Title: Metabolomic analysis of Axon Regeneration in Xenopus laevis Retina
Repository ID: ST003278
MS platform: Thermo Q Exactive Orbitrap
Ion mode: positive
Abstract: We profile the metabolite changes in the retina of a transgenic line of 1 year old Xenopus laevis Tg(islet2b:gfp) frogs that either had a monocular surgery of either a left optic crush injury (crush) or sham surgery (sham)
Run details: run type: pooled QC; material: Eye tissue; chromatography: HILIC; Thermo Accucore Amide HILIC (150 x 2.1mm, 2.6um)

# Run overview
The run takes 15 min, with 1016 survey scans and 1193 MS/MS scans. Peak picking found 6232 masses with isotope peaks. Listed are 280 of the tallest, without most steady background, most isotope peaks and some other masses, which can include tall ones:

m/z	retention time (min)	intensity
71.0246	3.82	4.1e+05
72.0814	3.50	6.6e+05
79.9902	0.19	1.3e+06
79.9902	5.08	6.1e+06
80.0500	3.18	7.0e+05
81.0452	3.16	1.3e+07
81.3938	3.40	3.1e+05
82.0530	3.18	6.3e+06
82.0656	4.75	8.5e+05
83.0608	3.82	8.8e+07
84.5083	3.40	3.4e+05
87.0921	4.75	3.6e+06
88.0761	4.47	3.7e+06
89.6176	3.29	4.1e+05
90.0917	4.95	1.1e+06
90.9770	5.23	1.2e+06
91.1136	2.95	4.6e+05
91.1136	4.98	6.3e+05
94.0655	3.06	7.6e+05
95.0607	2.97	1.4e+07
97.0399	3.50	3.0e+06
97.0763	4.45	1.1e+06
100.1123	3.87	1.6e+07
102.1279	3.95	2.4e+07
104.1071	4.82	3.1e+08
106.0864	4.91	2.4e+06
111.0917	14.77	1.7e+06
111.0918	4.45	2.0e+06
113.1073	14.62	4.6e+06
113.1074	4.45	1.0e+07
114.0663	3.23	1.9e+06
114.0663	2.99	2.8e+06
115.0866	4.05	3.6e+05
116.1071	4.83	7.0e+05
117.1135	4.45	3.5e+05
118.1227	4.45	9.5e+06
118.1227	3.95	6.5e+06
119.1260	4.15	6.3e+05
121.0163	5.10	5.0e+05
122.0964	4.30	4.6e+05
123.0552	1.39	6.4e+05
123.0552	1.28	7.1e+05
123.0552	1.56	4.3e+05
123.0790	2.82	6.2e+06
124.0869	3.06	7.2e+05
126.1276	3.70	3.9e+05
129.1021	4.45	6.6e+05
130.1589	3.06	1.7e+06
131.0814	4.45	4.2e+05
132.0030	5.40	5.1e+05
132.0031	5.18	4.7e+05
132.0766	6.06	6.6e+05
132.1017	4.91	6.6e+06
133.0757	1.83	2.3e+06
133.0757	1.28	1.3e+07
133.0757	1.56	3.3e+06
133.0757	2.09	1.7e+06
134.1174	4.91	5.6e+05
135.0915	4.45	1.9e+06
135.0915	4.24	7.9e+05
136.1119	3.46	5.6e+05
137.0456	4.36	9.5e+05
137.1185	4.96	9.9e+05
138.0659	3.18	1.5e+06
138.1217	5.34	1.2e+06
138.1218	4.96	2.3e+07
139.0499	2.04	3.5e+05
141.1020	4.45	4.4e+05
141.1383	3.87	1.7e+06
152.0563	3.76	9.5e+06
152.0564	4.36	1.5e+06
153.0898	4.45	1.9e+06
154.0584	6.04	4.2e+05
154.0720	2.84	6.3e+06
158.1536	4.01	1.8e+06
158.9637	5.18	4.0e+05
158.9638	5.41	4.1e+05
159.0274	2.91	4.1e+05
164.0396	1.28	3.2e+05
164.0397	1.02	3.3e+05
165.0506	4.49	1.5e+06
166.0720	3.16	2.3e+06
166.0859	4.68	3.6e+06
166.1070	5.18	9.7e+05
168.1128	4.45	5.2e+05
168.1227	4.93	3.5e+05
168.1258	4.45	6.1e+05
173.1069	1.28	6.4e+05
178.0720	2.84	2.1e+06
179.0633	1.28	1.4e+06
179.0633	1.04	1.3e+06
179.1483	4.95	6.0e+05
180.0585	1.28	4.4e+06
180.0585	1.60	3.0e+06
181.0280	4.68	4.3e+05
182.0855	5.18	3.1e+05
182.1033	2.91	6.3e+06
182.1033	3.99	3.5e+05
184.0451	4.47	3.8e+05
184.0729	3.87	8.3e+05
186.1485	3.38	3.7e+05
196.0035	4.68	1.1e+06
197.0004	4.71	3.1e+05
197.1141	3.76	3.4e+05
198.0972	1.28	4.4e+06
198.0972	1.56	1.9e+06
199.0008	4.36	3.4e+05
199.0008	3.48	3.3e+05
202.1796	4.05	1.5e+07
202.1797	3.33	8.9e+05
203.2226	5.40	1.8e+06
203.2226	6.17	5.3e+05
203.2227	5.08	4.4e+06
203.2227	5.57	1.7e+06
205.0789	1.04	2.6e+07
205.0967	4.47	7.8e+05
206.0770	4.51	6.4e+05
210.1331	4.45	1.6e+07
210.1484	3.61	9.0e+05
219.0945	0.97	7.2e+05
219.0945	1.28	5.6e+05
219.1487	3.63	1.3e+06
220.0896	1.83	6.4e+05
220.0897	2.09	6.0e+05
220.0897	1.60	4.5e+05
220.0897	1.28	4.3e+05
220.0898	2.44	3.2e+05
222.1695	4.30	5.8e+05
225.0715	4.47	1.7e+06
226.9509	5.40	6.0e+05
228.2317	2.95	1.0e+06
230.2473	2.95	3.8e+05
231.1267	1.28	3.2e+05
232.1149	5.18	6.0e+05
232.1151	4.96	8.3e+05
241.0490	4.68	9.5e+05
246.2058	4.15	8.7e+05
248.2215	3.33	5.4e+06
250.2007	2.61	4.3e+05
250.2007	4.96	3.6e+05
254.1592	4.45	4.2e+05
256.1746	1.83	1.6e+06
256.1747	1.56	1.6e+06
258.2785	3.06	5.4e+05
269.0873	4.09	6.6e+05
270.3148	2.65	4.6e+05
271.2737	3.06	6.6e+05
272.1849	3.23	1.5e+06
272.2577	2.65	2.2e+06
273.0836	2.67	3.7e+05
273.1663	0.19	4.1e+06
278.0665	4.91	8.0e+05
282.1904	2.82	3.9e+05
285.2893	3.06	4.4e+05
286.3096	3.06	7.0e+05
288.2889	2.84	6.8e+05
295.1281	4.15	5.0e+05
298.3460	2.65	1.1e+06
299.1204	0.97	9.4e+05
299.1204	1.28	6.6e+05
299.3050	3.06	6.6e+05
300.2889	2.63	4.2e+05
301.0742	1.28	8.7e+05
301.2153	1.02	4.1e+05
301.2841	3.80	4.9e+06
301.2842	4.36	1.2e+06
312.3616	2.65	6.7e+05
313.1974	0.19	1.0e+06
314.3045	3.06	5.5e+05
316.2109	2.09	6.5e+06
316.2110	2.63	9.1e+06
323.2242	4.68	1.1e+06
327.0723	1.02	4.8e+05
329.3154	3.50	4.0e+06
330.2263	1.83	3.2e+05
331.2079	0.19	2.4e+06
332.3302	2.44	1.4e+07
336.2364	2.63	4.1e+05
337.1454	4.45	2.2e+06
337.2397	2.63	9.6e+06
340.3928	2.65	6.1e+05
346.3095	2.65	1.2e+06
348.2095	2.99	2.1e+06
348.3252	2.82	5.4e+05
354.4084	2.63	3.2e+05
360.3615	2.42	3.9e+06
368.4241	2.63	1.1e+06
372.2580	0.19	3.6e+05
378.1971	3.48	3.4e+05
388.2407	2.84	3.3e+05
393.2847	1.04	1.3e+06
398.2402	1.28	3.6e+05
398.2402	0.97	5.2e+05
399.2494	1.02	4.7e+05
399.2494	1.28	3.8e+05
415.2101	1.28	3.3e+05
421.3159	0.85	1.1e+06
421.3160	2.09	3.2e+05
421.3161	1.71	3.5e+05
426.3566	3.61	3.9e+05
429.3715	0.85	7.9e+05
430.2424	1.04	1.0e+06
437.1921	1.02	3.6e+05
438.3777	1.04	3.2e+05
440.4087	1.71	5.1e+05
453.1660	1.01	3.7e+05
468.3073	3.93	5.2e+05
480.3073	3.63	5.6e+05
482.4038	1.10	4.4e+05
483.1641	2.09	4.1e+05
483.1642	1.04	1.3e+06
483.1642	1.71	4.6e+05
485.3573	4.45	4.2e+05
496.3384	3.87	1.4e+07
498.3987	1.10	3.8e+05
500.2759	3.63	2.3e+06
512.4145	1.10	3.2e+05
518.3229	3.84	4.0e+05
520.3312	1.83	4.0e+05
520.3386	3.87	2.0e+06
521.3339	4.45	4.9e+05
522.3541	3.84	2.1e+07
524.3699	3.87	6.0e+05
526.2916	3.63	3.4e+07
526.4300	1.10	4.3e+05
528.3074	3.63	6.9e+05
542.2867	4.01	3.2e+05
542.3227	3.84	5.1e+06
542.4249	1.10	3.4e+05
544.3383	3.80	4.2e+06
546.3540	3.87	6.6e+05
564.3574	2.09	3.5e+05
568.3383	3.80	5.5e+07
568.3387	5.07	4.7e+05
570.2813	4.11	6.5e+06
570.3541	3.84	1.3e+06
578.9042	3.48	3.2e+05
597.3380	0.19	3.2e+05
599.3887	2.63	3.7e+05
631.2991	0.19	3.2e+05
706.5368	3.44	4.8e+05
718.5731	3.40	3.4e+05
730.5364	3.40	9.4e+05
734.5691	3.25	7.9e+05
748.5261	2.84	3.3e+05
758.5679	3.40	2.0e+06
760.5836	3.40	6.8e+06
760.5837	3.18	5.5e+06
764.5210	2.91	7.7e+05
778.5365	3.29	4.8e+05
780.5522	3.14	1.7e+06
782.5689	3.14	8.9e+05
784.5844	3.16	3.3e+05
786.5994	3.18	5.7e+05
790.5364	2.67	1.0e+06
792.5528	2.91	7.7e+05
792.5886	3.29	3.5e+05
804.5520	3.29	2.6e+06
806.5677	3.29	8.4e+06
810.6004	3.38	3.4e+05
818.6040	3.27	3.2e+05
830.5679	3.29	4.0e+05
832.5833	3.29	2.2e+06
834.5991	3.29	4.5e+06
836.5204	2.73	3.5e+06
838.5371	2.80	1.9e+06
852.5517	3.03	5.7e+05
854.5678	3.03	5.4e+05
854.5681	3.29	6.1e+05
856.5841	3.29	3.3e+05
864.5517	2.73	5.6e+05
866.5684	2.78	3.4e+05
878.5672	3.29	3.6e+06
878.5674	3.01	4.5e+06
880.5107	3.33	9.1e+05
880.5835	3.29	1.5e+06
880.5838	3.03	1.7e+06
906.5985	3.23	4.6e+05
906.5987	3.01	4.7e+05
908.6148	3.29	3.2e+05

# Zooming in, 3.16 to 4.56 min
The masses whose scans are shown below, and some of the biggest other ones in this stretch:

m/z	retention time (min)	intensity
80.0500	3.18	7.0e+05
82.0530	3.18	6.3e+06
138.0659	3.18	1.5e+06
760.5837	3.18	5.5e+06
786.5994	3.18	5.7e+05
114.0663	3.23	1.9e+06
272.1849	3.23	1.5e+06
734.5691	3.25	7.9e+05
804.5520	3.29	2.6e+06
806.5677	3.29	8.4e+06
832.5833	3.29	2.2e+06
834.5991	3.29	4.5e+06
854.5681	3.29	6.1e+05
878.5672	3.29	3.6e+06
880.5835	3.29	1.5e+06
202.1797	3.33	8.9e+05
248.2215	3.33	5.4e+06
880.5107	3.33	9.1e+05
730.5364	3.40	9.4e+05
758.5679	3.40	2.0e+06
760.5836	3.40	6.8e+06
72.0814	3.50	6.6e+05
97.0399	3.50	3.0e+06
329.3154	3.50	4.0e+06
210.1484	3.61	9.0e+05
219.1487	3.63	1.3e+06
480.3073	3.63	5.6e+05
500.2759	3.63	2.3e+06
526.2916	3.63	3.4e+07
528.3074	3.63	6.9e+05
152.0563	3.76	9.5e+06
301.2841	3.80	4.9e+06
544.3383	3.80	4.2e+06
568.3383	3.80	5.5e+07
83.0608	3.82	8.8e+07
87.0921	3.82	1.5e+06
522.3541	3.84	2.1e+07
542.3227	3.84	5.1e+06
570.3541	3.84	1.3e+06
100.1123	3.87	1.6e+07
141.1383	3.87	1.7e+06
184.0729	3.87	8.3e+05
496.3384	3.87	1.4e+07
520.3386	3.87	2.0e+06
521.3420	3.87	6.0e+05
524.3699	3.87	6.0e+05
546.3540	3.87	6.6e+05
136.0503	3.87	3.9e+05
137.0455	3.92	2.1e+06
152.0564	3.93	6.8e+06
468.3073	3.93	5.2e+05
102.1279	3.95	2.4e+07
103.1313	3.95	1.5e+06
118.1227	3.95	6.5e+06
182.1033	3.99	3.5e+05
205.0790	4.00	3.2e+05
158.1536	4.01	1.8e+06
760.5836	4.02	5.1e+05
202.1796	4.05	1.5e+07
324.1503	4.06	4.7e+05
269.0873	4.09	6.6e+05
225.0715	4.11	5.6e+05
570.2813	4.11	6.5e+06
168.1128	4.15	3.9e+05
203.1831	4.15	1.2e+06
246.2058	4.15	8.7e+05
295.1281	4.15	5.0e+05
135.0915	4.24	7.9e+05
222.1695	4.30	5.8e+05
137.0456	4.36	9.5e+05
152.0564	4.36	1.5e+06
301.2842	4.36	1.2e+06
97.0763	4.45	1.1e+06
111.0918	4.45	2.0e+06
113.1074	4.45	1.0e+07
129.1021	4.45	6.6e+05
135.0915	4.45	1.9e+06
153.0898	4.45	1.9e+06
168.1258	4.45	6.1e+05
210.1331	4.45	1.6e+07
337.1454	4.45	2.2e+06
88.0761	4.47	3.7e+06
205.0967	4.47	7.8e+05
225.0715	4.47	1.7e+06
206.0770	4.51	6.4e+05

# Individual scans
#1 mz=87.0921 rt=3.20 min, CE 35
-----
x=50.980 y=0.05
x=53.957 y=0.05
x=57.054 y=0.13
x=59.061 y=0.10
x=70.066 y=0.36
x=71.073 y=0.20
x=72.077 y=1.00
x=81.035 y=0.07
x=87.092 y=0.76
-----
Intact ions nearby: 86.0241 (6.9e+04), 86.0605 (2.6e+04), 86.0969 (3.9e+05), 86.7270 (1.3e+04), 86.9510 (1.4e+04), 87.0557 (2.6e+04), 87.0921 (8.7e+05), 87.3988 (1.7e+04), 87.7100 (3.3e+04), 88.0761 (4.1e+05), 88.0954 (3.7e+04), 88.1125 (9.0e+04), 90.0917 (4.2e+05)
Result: Losses from the precursor: NH3 to 70.066, C2H4 to 59.061. By mass alone: 70.066 C4H8N+.

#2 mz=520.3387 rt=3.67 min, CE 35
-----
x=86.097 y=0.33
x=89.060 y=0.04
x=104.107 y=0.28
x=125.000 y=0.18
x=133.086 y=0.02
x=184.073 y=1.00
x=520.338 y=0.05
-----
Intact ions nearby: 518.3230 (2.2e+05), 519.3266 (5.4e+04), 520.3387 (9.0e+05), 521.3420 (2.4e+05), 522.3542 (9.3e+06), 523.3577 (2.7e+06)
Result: Lipid: LPC 18:2 (C26H50NO7P, [M+H]+). The chain is known only by its carbons and double bonds.
Annotated peaks:
86.097: C5H12N+
104.107: C5H14NO+
125.000: C2H6O4P+
184.073: C5H15NO4P+
520.338: C26H51NO7P+ (precursor)

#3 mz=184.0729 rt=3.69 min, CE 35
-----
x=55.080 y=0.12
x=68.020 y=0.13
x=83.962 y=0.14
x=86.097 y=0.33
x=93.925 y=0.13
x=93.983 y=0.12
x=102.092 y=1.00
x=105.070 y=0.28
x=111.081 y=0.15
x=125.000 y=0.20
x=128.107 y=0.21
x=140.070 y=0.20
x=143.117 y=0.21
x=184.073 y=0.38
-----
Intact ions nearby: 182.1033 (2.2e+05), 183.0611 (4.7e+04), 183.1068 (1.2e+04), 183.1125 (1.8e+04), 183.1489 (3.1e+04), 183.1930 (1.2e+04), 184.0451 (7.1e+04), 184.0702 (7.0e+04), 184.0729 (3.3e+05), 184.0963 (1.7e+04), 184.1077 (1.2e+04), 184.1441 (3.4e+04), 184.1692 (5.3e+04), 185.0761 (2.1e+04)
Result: Elutes with scan 2, which has this ion among its fragments, so it may be a piece formed before the scan. From this scan alone: Ion formula C5H15NO4P+; adduct and structure open. A better scan would help confirm this. (p = 0.95).
Annotated peaks:
86.097: C5H12N+ loss of H3PO4
102.092: C5H12NO+ loss of H3O3P
125.000: C2H6O4P+ loss of C3H9N
184.073: C5H15NO4P+ (precursor)

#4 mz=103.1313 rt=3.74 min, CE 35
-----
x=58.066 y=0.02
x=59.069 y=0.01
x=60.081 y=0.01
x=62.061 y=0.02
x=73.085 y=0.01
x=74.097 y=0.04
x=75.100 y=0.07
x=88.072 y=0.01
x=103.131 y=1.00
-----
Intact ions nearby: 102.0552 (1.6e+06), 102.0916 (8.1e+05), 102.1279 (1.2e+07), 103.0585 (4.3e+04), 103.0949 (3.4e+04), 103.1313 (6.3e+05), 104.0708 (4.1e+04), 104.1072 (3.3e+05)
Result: Losses from the precursor: C2H4 to 75.100.

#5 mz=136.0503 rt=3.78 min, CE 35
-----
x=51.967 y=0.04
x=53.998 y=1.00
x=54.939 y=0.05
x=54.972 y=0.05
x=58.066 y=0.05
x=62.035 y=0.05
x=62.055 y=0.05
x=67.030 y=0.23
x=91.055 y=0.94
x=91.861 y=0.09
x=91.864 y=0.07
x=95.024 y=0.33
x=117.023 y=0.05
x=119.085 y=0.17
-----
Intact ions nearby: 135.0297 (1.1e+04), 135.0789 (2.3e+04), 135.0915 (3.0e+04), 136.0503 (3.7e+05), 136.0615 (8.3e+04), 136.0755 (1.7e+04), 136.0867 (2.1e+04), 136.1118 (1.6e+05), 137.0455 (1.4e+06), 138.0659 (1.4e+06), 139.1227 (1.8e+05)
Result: Best ion formula, uncertain: C6H6N3O+. The call may need more than this one scan. (p = 0.81).
Annotated peaks:
53.998: C2NO+ loss of C4H6N2
67.030: C3H3N2+ loss of C3H3NO
95.024: C4H3N2O+ loss of C2H3N

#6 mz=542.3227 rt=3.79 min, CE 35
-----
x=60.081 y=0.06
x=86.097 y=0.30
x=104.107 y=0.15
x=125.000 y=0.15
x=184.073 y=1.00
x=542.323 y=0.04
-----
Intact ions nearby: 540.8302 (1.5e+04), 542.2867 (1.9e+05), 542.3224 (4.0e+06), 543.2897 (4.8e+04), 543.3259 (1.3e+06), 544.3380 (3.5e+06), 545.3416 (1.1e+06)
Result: Appears at about the same time as scan 2, and the two masses fit one molecule, C26H50NO7P, as [M+H]+ there and [M+Na]+ here. From this scan alone: lysophosphatidylcholine; LPC 20:5; C28H48NO7P; [M+H]+. Double-bond position and branching are not determined.
Annotated peaks:
60.081: C3H10N+
86.097: C5H12N+
104.107: C5H14NO+
125.000: C2H6O4P+
184.073: C5H15NO4P+
542.323: C28H49NO7P+ (precursor)

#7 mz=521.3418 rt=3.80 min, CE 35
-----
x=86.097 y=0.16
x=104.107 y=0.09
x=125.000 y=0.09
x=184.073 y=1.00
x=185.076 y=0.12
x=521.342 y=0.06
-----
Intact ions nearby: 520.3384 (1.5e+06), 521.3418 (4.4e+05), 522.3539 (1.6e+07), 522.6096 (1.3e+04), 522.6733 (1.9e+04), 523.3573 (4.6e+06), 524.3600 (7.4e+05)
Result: Probably LPC 18:2, C26H50NO7P, as [M+H]+. The selected precursor is its M+1 isotope peak. (p = 0.83)

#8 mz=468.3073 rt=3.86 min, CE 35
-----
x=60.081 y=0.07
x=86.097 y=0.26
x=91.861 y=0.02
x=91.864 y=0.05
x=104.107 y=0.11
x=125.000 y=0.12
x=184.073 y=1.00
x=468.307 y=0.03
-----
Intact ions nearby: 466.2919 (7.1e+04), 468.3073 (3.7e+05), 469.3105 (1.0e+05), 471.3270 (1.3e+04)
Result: Fragments are those of a lysophosphatidylcholine. Mass fits LPC 14:0, C22H46NO7P, as [M+H]+.
Annotated peaks:
60.081: C3H10N+
86.097: C5H12N+
104.107: C5H14NO+
125.000: C2H6O4P+
184.073: C5H15NO4P+
468.307: C22H47NO7P+ (precursor)

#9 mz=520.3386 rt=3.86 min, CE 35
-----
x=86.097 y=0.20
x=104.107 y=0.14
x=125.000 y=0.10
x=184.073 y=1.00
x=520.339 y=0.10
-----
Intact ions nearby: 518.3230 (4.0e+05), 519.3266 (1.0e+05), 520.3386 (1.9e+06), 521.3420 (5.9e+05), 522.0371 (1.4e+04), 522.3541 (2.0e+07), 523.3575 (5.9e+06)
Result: lysophosphatidylcholine; LPC 18:2; C26H50NO7P; [M+H]+. The chain is known only by its carbons and double bonds.
Annotated peaks:
86.097: C5H12N+
104.107: C5H14NO+
125.000: C2H6O4P+
184.073: C5H15NO4P+
520.339: C26H51NO7P+ (precursor)

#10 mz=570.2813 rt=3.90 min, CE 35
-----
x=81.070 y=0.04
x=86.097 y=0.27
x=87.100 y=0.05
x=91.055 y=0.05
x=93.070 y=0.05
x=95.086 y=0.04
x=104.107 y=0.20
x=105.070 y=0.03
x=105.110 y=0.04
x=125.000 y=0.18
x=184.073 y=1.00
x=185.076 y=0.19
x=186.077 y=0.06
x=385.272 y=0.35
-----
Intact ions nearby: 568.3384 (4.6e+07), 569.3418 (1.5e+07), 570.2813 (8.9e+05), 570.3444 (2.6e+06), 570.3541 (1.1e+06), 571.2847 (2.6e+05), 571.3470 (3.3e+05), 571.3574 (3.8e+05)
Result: A weak lead: LPS 22:6, C28H44NO9P, [M+H]+. A better scan would help confirm this. (p = 0.56) The spectrum may be mixed.
Annotated peaks:
86.097: C5H12N+
91.055: C7H7+
93.070: C7H9+
104.107: C5H14NO+
125.000: C2H6O4P+
184.073: C5H15NO4P+

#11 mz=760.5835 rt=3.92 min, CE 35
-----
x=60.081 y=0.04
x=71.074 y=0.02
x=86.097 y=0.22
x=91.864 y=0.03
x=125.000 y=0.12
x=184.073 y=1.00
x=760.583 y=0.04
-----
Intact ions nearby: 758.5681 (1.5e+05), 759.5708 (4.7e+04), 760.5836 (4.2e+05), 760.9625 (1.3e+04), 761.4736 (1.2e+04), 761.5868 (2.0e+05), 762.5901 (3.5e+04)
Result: Lipid: PC 34:1 (C42H82NO8P, [M+H]+). Only the total of carbons and double bonds is known.
Annotated peaks:
86.097: C5H12N+
125.000: C2H6O4P+
184.073: C5H15NO4P+
760.583: C42H83NO8P+ (precursor)

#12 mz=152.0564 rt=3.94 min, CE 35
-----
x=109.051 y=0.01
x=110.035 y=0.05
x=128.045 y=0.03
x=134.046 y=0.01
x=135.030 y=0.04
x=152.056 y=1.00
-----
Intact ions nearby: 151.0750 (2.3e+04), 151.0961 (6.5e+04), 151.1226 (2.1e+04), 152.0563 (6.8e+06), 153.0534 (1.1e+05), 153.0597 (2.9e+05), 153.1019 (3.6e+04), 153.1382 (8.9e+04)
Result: C5H5N5O, seen as [M+H]+. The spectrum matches guanine, Nc1nc(=O)c2[nH]cnc2[nH]1 (MSI level 2). Isomers are not excluded.
Annotated peaks:
109.051: C4H5N4+ loss of HNCO
110.035: C4H4N3O+ loss of CH2N2
134.046: C5H4N5+ loss of H2O
135.030: C5H3N4O+ loss of NH3
152.056: C5H6N5O+ (precursor)

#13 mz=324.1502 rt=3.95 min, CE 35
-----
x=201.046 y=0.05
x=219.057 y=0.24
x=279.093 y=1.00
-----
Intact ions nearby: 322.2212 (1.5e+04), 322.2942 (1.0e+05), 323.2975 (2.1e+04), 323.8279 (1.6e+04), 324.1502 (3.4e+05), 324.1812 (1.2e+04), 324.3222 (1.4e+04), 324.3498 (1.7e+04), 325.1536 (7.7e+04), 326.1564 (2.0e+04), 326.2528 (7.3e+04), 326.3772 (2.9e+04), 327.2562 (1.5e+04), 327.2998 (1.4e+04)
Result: Best ion formula, uncertain: C20H23NOP+.

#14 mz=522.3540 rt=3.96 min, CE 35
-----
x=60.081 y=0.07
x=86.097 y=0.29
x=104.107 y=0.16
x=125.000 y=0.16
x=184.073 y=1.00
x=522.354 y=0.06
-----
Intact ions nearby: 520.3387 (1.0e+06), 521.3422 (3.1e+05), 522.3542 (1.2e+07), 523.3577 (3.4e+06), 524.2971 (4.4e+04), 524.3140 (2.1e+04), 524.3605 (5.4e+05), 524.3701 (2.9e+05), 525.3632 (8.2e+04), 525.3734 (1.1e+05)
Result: Lipid: LPC 18:1 (C26H52NO7P, [M+H]+). Double-bond position and branching are not determined.
Annotated peaks:
60.081: C3H10N+
86.097: C5H12N+
104.107: C5H14NO+
125.000: C2H6O4P+
184.073: C5H15NO4P+
522.354: C26H53NO7P+ (precursor)

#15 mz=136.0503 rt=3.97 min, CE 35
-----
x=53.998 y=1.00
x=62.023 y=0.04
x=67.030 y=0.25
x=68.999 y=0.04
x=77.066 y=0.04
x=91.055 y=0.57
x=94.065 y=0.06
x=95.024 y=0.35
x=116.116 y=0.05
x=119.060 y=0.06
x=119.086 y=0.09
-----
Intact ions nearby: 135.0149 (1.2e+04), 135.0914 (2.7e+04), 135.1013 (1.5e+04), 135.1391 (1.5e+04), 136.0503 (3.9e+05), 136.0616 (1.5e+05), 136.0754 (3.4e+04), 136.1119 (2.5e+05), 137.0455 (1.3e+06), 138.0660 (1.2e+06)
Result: Ion formula C6H6N3O+; adduct and structure open. (p = 0.97).
Annotated peaks:
53.998: C2NO+ loss of C4H6N2
67.030: C3H3N2+ loss of C3H3NO
95.024: C4H3N2O+ loss of C2H3N

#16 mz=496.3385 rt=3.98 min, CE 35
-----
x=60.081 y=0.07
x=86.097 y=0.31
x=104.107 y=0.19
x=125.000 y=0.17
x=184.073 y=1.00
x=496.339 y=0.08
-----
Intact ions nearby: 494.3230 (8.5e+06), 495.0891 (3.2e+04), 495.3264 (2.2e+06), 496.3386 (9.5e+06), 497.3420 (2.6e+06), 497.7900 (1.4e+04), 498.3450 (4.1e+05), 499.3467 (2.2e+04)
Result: lysophosphatidylcholine; LPC 16:0; C24H50NO7P; [M+H]+. The spectrum gives chain length, not branching or attachment site.
Annotated peaks:
60.081: C3H10N+
86.097: C5H12N+
104.107: C5H14NO+
125.000: C2H6O4P+
184.073: C5H15NO4P+
496.339: C24H51NO7P+ (precursor)

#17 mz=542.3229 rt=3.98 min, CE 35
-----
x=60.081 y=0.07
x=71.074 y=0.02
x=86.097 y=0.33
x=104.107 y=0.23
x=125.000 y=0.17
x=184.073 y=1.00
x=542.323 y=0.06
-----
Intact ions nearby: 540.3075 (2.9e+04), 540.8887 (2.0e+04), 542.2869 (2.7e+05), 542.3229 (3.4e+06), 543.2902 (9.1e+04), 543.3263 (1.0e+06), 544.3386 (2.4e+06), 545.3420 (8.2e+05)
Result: This mass peaks at the same time as that of scan 2, and together they fit one molecule, C26H50NO7P, as [M+H]+ there and [M+Na]+ here. Going by this scan only: Fragments are those of a lysophosphatidylcholine. Mass fits LPC 20:5, C28H48NO7P, as [M+H]+.
Annotated peaks:
60.081: C3H10N+
86.097: C5H12N+
104.107: C5H14NO+
125.000: C2H6O4P+
184.073: C5H15NO4P+
542.323: C28H49NO7P+ (precursor)

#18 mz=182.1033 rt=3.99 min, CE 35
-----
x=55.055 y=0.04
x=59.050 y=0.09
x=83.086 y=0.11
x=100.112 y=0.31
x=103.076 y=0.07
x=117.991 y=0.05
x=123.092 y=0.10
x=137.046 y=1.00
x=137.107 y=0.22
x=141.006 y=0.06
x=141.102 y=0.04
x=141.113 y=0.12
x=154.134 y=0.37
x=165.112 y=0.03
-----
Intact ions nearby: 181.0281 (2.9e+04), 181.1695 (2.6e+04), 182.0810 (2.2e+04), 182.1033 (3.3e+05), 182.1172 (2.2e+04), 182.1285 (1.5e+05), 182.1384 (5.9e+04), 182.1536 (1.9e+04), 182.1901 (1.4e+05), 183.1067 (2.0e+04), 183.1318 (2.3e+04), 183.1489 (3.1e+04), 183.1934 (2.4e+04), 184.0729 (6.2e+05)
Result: Losses from the precursor: C2H7N to 137.046. By mass alone: 123.092 C7H11N2+, 103.076 C5H11O2+. The spectrum may be mixed.

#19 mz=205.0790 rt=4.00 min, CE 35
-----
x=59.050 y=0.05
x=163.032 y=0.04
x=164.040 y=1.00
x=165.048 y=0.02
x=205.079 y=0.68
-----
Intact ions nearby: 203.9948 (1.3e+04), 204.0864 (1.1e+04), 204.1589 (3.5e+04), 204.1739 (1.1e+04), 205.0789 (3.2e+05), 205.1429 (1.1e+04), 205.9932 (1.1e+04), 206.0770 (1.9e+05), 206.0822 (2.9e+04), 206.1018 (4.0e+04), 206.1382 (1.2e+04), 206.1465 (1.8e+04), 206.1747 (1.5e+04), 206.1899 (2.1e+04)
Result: Ion formula C11H13N2S+; adduct and structure open. (p = 0.99).
Annotated peaks:
163.032: C8H7N2S+ loss of C3H6
164.040: C8H8N2S+•
205.079: C11H13N2S+ (precursor)

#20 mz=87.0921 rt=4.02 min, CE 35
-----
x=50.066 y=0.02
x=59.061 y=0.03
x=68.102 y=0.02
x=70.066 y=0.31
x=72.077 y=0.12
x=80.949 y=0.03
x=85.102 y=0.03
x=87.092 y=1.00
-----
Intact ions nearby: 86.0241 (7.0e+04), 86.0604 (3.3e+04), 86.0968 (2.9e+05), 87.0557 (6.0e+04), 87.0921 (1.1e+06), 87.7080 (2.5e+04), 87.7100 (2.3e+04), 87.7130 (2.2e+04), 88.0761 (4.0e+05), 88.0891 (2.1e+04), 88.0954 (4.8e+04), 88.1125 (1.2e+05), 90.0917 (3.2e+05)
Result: Losses from the precursor: NH3 to 70.066, C2H4 to 59.061. By mass alone: 70.066 C4H8N+.

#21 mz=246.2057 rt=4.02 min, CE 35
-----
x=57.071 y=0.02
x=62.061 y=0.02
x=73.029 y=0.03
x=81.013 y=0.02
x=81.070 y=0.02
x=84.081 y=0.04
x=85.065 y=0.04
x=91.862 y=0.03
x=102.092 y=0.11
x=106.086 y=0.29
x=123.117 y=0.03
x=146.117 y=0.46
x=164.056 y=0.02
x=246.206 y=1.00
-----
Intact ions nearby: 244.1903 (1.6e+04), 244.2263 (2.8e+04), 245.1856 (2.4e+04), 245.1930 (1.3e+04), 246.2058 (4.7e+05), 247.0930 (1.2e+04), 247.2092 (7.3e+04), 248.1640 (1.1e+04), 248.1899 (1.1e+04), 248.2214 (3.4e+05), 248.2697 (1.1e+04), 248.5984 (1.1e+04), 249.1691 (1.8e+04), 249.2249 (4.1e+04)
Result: Likely formula C13H27NO3 ([M+H]+, ion C13H28NO3+). (p = 0.97).
Annotated peaks:
57.071: C4H9+
62.061: C2H8NO+
73.029: C3H5O2+
81.070: C6H9+
84.081: C5H10N+
85.065: C5H9O+
102.092: C5H12NO+
106.086: C4H12NO2+
123.117: C9H15+
146.117: C7H16NO2+
246.206: C13H28NO3+ (precursor)
Ranked candidates for C13H27NO3 [M+H]+:
CC1(C)CC(O)CC(C)(C)N1CCOCCO (in silico) (0.17)
CC(C)(O)CON1C(C)(C)CC(O)CC1(C)C (0.09)
none of these (0.74)

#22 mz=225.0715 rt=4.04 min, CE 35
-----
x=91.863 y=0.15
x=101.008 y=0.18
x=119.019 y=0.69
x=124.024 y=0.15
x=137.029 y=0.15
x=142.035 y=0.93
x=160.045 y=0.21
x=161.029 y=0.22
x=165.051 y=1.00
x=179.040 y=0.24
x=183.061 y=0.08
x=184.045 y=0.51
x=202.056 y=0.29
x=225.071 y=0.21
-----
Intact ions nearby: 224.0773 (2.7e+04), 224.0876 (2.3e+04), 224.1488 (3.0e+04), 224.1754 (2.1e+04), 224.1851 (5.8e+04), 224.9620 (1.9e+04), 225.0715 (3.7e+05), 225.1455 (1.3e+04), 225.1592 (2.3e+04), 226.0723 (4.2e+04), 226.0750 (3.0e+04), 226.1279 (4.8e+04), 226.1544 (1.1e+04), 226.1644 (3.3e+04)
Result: Losses from the precursor: C2H4O2 to 165.051.

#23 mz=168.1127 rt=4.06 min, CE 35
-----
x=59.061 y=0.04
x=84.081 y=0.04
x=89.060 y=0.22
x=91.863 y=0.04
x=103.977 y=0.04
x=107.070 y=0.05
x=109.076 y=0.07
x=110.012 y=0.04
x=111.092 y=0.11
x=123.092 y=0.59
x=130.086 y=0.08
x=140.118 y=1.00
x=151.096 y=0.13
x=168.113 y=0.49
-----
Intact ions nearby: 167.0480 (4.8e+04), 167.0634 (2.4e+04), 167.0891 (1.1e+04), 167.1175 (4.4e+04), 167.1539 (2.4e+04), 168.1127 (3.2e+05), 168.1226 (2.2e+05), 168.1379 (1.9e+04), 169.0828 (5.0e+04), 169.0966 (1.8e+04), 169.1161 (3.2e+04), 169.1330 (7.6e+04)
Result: Best ion formula, uncertain: C8H14N3O+. The call may need more than this one scan. (p = 0.79).
Annotated peaks:
84.081: C5H10N+ loss of C3H4N2O
109.076: C6H9N2+ loss of C2H5NO
111.092: C6H11N2+ loss of C2H3NO
123.092: C7H11N2+ loss of CH3NO
140.118: C7H14N3+ loss of CO
168.113: C8H14N3O+ (precursor)

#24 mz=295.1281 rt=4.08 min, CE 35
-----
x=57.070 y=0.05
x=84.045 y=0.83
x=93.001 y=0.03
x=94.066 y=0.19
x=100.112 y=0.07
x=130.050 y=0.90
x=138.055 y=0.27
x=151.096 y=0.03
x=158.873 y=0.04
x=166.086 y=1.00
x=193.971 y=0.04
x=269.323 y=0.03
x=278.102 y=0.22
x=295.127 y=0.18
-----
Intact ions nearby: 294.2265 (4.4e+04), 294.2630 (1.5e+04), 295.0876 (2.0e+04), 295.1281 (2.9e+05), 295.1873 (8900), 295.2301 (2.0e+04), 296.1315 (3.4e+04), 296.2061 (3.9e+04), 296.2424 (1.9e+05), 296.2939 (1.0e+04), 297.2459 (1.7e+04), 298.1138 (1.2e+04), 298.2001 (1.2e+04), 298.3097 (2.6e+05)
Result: Tentatively 2-amino-5-(4-ethoxycarbonylanilino)-5-oxopentanoic acid, CCOC(=O)c1ccc(NC(=O)CCC(N)C(=O)O)cc1 (C14H18N2O5, [M+H]+). (p = 0.61).
Annotated peaks:
57.070: C4H9+
84.045: C4H6NO+
94.066: C6H8N+
100.112: C6H14N+
130.050: C5H8NO3+
138.055: C7H8NO2+
166.086: C9H12NO2+
295.127: C14H19N2O5+ (precursor)
Ranked candidates for C14H18N2O5 [M+H]+:
2-amino-5-(4-ethoxycarbonylanilino)-5-oxopentanoic acid, CCOC(=O)c1ccc(NC(=O)CCC(N)C(=O)O)cc1 (0.61)
none of these (0.39)

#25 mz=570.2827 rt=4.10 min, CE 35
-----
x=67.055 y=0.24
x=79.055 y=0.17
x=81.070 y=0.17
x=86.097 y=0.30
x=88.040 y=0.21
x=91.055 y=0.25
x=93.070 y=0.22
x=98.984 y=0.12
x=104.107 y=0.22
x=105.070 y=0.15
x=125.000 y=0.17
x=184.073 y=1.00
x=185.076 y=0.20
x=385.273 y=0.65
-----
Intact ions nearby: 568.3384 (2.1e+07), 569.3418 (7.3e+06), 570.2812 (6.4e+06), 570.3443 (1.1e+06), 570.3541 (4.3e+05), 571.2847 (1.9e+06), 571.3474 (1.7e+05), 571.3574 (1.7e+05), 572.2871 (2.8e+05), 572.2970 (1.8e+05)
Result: A weak lead: LPS 22:6, C28H44NO9P, [M+H]+. (p = 0.59).
Annotated peaks:
67.055: C5H7+
79.055: C6H7+
81.070: C6H9+
86.097: C5H12N+
88.040: C3H6NO2+
91.055: C7H7+
93.070: C7H9+
98.984: H4O4P+
104.107: C5H14NO+
105.070: C8H9+
125.000: C2H6O4P+
184.073: C5H15NO4P+

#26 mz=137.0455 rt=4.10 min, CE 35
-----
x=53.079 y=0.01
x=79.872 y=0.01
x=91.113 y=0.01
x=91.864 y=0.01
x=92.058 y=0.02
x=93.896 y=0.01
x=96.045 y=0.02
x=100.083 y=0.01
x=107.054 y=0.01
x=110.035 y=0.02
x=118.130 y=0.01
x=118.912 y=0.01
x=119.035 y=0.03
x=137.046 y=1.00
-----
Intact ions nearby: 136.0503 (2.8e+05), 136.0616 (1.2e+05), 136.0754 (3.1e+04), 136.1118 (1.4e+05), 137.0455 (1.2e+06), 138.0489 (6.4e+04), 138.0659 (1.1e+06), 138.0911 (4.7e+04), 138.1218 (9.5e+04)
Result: Likely formula C5H4N4O ([M+H]+, ion C5H5N4O+).

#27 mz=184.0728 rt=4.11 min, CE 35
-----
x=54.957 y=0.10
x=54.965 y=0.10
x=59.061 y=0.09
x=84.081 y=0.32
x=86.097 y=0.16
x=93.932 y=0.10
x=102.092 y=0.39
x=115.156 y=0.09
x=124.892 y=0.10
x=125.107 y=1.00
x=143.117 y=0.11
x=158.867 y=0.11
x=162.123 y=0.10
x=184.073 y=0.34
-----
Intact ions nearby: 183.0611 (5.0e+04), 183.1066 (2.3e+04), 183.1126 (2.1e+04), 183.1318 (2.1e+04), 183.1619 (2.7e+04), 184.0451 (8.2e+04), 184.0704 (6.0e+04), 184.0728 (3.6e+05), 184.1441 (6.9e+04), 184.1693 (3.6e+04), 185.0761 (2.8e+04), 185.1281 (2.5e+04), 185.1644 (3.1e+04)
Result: This mass peaks at the same time as that of scan 2, whose fragments include this mass, so it may be a piece broken off in the ion source. From this scan alone: Ion formula C5H15NO4P+; adduct and structure open. Possibly formed in the source.

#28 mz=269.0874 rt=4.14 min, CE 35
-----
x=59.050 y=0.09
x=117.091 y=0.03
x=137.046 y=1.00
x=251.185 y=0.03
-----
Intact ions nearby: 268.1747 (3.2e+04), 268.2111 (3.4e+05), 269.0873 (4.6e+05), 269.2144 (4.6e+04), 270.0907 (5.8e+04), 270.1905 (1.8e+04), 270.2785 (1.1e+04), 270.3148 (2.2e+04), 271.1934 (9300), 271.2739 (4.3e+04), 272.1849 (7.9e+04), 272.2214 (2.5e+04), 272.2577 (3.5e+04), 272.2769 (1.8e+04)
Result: Tentatively Inosine, O=c1nc[nH]c2c1ncn2C1OC(CO)C(O)C1O (C10H12N4O5, [M+H]+). (p = 0.62).
Annotated peaks:
59.050: C3H7O+
137.046: C5H5N4O+
Ranked candidates for C10H12N4O5 [M+H]+:
Inosine, O=c1nc[nH]c2c1ncn2C1OC(CO)C(O)C1O (0.62)
Allopurinol riboside, OCC1OC(n2ncc3c(O)ncnc32)C(O)C1O (0.14)
none of these (0.24)

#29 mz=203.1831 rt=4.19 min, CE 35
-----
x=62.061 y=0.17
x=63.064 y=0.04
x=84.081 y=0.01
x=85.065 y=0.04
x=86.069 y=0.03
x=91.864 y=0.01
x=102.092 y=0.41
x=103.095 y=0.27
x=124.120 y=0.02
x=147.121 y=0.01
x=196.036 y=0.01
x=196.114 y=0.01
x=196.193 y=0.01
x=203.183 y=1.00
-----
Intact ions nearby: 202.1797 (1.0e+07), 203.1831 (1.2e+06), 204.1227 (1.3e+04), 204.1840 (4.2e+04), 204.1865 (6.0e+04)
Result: No annotation.

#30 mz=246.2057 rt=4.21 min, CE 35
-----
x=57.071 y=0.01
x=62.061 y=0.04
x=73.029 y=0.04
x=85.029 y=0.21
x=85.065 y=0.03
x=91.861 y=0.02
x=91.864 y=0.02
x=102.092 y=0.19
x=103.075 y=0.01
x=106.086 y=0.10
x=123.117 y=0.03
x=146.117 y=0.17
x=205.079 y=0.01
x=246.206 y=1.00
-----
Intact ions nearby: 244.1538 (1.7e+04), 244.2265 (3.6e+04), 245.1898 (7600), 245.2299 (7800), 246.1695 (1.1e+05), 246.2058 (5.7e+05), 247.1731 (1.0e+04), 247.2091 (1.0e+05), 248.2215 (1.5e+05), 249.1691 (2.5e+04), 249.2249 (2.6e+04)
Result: Ion formula C13H28NO3+; adduct and structure open. (p = 0.98).
Annotated peaks:
57.071: C4H9+
62.061: C2H8NO+
73.029: C3H5O2+
85.029: C4H5O2+
85.065: C5H9O+
102.092: C5H12NO+
103.075: C5H11O2+
106.086: C4H12NO2+
123.117: C9H15+
146.117: C7H16NO2+
246.206: C13H28NO3+ (precursor)
Ranked candidates:
CC1(C)CC(O)CC(C)(C)N1CCOCCO as [M+H]+ (in silico) (0.13)
CC1(C)CC(O)CC(C)(C)[N+]1(CCO)CCO as [M]+ (0.04)
CC1(C)CC(OCCO)CC(C)(C)N1CCO as [M+H]+ (0.03)
none of these (0.80)

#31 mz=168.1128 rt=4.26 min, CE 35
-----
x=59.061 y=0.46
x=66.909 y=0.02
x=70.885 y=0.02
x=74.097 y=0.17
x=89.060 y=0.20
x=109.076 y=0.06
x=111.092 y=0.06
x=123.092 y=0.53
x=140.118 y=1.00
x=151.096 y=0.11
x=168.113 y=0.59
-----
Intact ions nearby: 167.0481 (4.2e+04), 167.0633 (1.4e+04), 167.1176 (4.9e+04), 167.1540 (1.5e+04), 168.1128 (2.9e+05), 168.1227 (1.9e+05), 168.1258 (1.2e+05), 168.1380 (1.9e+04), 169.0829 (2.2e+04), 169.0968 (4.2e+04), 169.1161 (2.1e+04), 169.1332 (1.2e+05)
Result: Ion formula C8H14N3O+; adduct and structure open. (p = 0.95).
Annotated peaks:
59.061: C2H7N2+
74.097: C4H12N+ loss of C4H2N2O
109.076: C6H9N2+ loss of C2H5NO
111.092: C6H11N2+ loss of C2H3NO
123.092: C7H11N2+ loss of CH3NO
140.118: C7H14N3+ loss of CO
168.113: C8H14N3O+ (precursor)

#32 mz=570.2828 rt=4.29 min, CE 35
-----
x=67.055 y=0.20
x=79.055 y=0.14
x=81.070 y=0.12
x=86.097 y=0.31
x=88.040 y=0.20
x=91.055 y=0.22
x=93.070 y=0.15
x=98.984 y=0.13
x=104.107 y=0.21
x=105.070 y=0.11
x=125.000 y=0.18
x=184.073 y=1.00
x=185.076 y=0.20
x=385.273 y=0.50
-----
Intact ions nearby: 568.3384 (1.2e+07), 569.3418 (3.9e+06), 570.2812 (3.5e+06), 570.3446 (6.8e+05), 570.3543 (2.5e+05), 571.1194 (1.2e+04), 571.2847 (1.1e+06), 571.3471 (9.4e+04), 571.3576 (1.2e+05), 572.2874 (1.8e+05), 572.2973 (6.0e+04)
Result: A weak lead: LPS 22:6, C28H44NO9P, [M+H]+. A better scan would help confirm this. (p = 0.58).
Annotated peaks:
67.055: C5H7+
79.055: C6H7+
81.070: C6H9+
86.097: C5H12N+
88.040: C3H6NO2+
91.055: C7H7+
93.070: C7H9+
98.984: H4O4P+
104.107: C5H14NO+
105.070: C8H9+
125.000: C2H6O4P+
184.073: C5H15NO4P+

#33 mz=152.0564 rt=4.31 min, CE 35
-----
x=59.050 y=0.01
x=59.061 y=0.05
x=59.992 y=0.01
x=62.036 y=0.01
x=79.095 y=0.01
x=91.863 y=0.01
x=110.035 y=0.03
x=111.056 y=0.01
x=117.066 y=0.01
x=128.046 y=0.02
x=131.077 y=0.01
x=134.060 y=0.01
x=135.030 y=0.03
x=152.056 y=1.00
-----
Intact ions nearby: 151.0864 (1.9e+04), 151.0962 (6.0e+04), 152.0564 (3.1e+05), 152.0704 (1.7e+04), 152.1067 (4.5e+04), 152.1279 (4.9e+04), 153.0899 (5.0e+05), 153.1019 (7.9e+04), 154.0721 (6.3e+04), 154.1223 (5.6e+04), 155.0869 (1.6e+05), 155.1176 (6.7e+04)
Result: Ion formula C5H6N5O+; adduct and structure open.

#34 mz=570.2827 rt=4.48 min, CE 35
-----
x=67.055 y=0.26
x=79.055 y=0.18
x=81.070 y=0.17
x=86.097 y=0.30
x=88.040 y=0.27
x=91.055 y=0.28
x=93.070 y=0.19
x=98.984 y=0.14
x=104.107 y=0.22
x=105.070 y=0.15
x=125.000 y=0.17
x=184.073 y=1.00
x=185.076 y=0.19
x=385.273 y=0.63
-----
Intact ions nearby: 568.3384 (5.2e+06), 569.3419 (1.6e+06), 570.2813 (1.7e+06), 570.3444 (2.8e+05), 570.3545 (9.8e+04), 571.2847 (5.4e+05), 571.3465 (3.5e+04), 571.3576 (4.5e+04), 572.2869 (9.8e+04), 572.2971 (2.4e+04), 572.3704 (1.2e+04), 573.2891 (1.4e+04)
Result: A weak lead: LPS 22:6, C28H44NO9P, [M+H]+. A better scan would help confirm this. (p = 0.58).
Annotated peaks:
67.055: C5H7+
79.055: C6H7+
81.070: C6H9+
86.097: C5H12N+
88.040: C3H6NO2+
91.055: C7H7+
93.070: C7H9+
98.984: H4O4P+
104.107: C5H14NO+
105.070: C8H9+
125.000: C2H6O4P+
184.073: C5H15NO4P+

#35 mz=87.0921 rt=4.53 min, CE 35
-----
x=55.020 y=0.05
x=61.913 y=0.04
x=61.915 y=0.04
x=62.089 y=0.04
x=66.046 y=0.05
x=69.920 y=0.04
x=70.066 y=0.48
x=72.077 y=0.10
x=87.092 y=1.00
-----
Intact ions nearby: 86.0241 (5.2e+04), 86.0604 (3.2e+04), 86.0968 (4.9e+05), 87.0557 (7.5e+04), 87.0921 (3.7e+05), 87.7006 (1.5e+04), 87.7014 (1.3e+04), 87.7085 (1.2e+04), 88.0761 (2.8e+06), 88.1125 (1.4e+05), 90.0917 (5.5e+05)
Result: Losses from the precursor: NH3 to 70.066. By mass alone: 70.066 C4H8N+.

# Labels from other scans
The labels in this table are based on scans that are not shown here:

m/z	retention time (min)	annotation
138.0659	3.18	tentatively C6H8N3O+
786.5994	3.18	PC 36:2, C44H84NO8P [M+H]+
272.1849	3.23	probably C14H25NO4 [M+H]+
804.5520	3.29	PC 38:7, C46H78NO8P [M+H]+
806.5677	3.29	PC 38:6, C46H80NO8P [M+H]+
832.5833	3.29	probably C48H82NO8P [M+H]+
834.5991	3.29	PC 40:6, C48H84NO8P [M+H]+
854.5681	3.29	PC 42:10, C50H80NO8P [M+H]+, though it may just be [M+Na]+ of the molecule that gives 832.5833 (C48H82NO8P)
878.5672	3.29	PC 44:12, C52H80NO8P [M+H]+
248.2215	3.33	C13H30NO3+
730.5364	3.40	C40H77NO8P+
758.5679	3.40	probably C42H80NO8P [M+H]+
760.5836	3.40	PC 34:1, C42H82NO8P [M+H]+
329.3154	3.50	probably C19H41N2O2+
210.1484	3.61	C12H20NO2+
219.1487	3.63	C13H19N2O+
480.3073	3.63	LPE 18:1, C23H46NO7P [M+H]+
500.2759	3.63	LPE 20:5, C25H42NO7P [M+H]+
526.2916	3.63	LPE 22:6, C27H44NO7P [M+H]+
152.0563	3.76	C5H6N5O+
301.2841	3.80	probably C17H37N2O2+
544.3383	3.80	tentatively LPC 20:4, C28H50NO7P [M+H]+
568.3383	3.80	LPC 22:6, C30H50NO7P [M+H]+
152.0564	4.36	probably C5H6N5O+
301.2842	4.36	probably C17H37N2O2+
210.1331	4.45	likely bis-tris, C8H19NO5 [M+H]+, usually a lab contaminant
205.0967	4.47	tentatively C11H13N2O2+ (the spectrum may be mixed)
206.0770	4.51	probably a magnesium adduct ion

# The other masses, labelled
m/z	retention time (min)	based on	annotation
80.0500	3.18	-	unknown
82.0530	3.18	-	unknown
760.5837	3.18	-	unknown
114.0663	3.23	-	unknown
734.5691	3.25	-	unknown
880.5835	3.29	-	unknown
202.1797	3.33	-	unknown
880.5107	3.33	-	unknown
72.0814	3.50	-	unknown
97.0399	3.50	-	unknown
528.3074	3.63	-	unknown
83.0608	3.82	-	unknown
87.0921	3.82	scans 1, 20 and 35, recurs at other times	unknown (perhaps background, or a peak's tail)
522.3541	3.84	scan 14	LPC 18:1, C26H52NO7P [M+H]+
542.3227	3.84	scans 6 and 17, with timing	LPC 20:5, C28H48NO7P [M+H]+, though it may just be [M+Na]+ of the molecule that gives 520.3386 (LPC 18:2)
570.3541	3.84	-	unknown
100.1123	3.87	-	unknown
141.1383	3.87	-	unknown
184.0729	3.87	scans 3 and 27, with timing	C5H15NO4P+, probably an in-source fragment of the molecule that gives 522.3541 (LPC 18:1)
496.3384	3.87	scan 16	LPC 16:0, C24H50NO7P [M+H]+
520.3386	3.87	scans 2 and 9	LPC 18:2, C26H50NO7P [M+H]+
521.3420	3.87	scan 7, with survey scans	probably an isotope peak of 520.3386
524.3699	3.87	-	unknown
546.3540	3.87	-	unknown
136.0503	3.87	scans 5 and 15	tentatively C6H6N3O+
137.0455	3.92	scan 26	probably C5H4N4O [M+H]+
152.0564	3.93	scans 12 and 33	putatively guanine, C5H5N5O [M+H]+
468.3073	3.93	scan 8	LPC 14:0, C22H46NO7P [M+H]+
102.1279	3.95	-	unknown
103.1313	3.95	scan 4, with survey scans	probably an isotope peak of 102.1279
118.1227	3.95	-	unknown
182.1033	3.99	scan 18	unknown
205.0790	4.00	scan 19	C11H13N2S+
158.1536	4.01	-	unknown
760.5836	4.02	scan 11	PC 34:1, C42H82NO8P [M+H]+
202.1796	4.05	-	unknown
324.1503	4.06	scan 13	tentatively C20H23NOP+
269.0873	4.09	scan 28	tentatively Inosine, C10H12N4O5 [M+H]+
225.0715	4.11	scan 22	unknown
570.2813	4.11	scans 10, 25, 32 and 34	tentatively LPS 22:6, C28H44NO9P [M+H]+ (the spectrum may be mixed)
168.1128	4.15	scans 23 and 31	tentatively C8H14N3O+
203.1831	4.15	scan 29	unknown
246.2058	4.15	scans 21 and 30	probably C13H27NO3 [M+H]+
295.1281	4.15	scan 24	tentatively 2-amino-5-(4-ethoxycarbonylanilino)-5-oxopentanoic acid, C14H18N2O5 [M+H]+
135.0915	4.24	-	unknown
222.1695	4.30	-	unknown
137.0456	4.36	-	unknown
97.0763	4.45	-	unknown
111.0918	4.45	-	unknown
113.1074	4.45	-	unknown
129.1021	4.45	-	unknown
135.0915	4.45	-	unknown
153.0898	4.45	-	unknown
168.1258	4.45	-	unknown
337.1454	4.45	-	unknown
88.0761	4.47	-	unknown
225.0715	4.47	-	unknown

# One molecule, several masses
- At 3.84 min, 2 masses probably come from one molecule, LPC 18:1 (C26H52NO7P): 522.3541 [M+H]+ and 184.0729 fragment.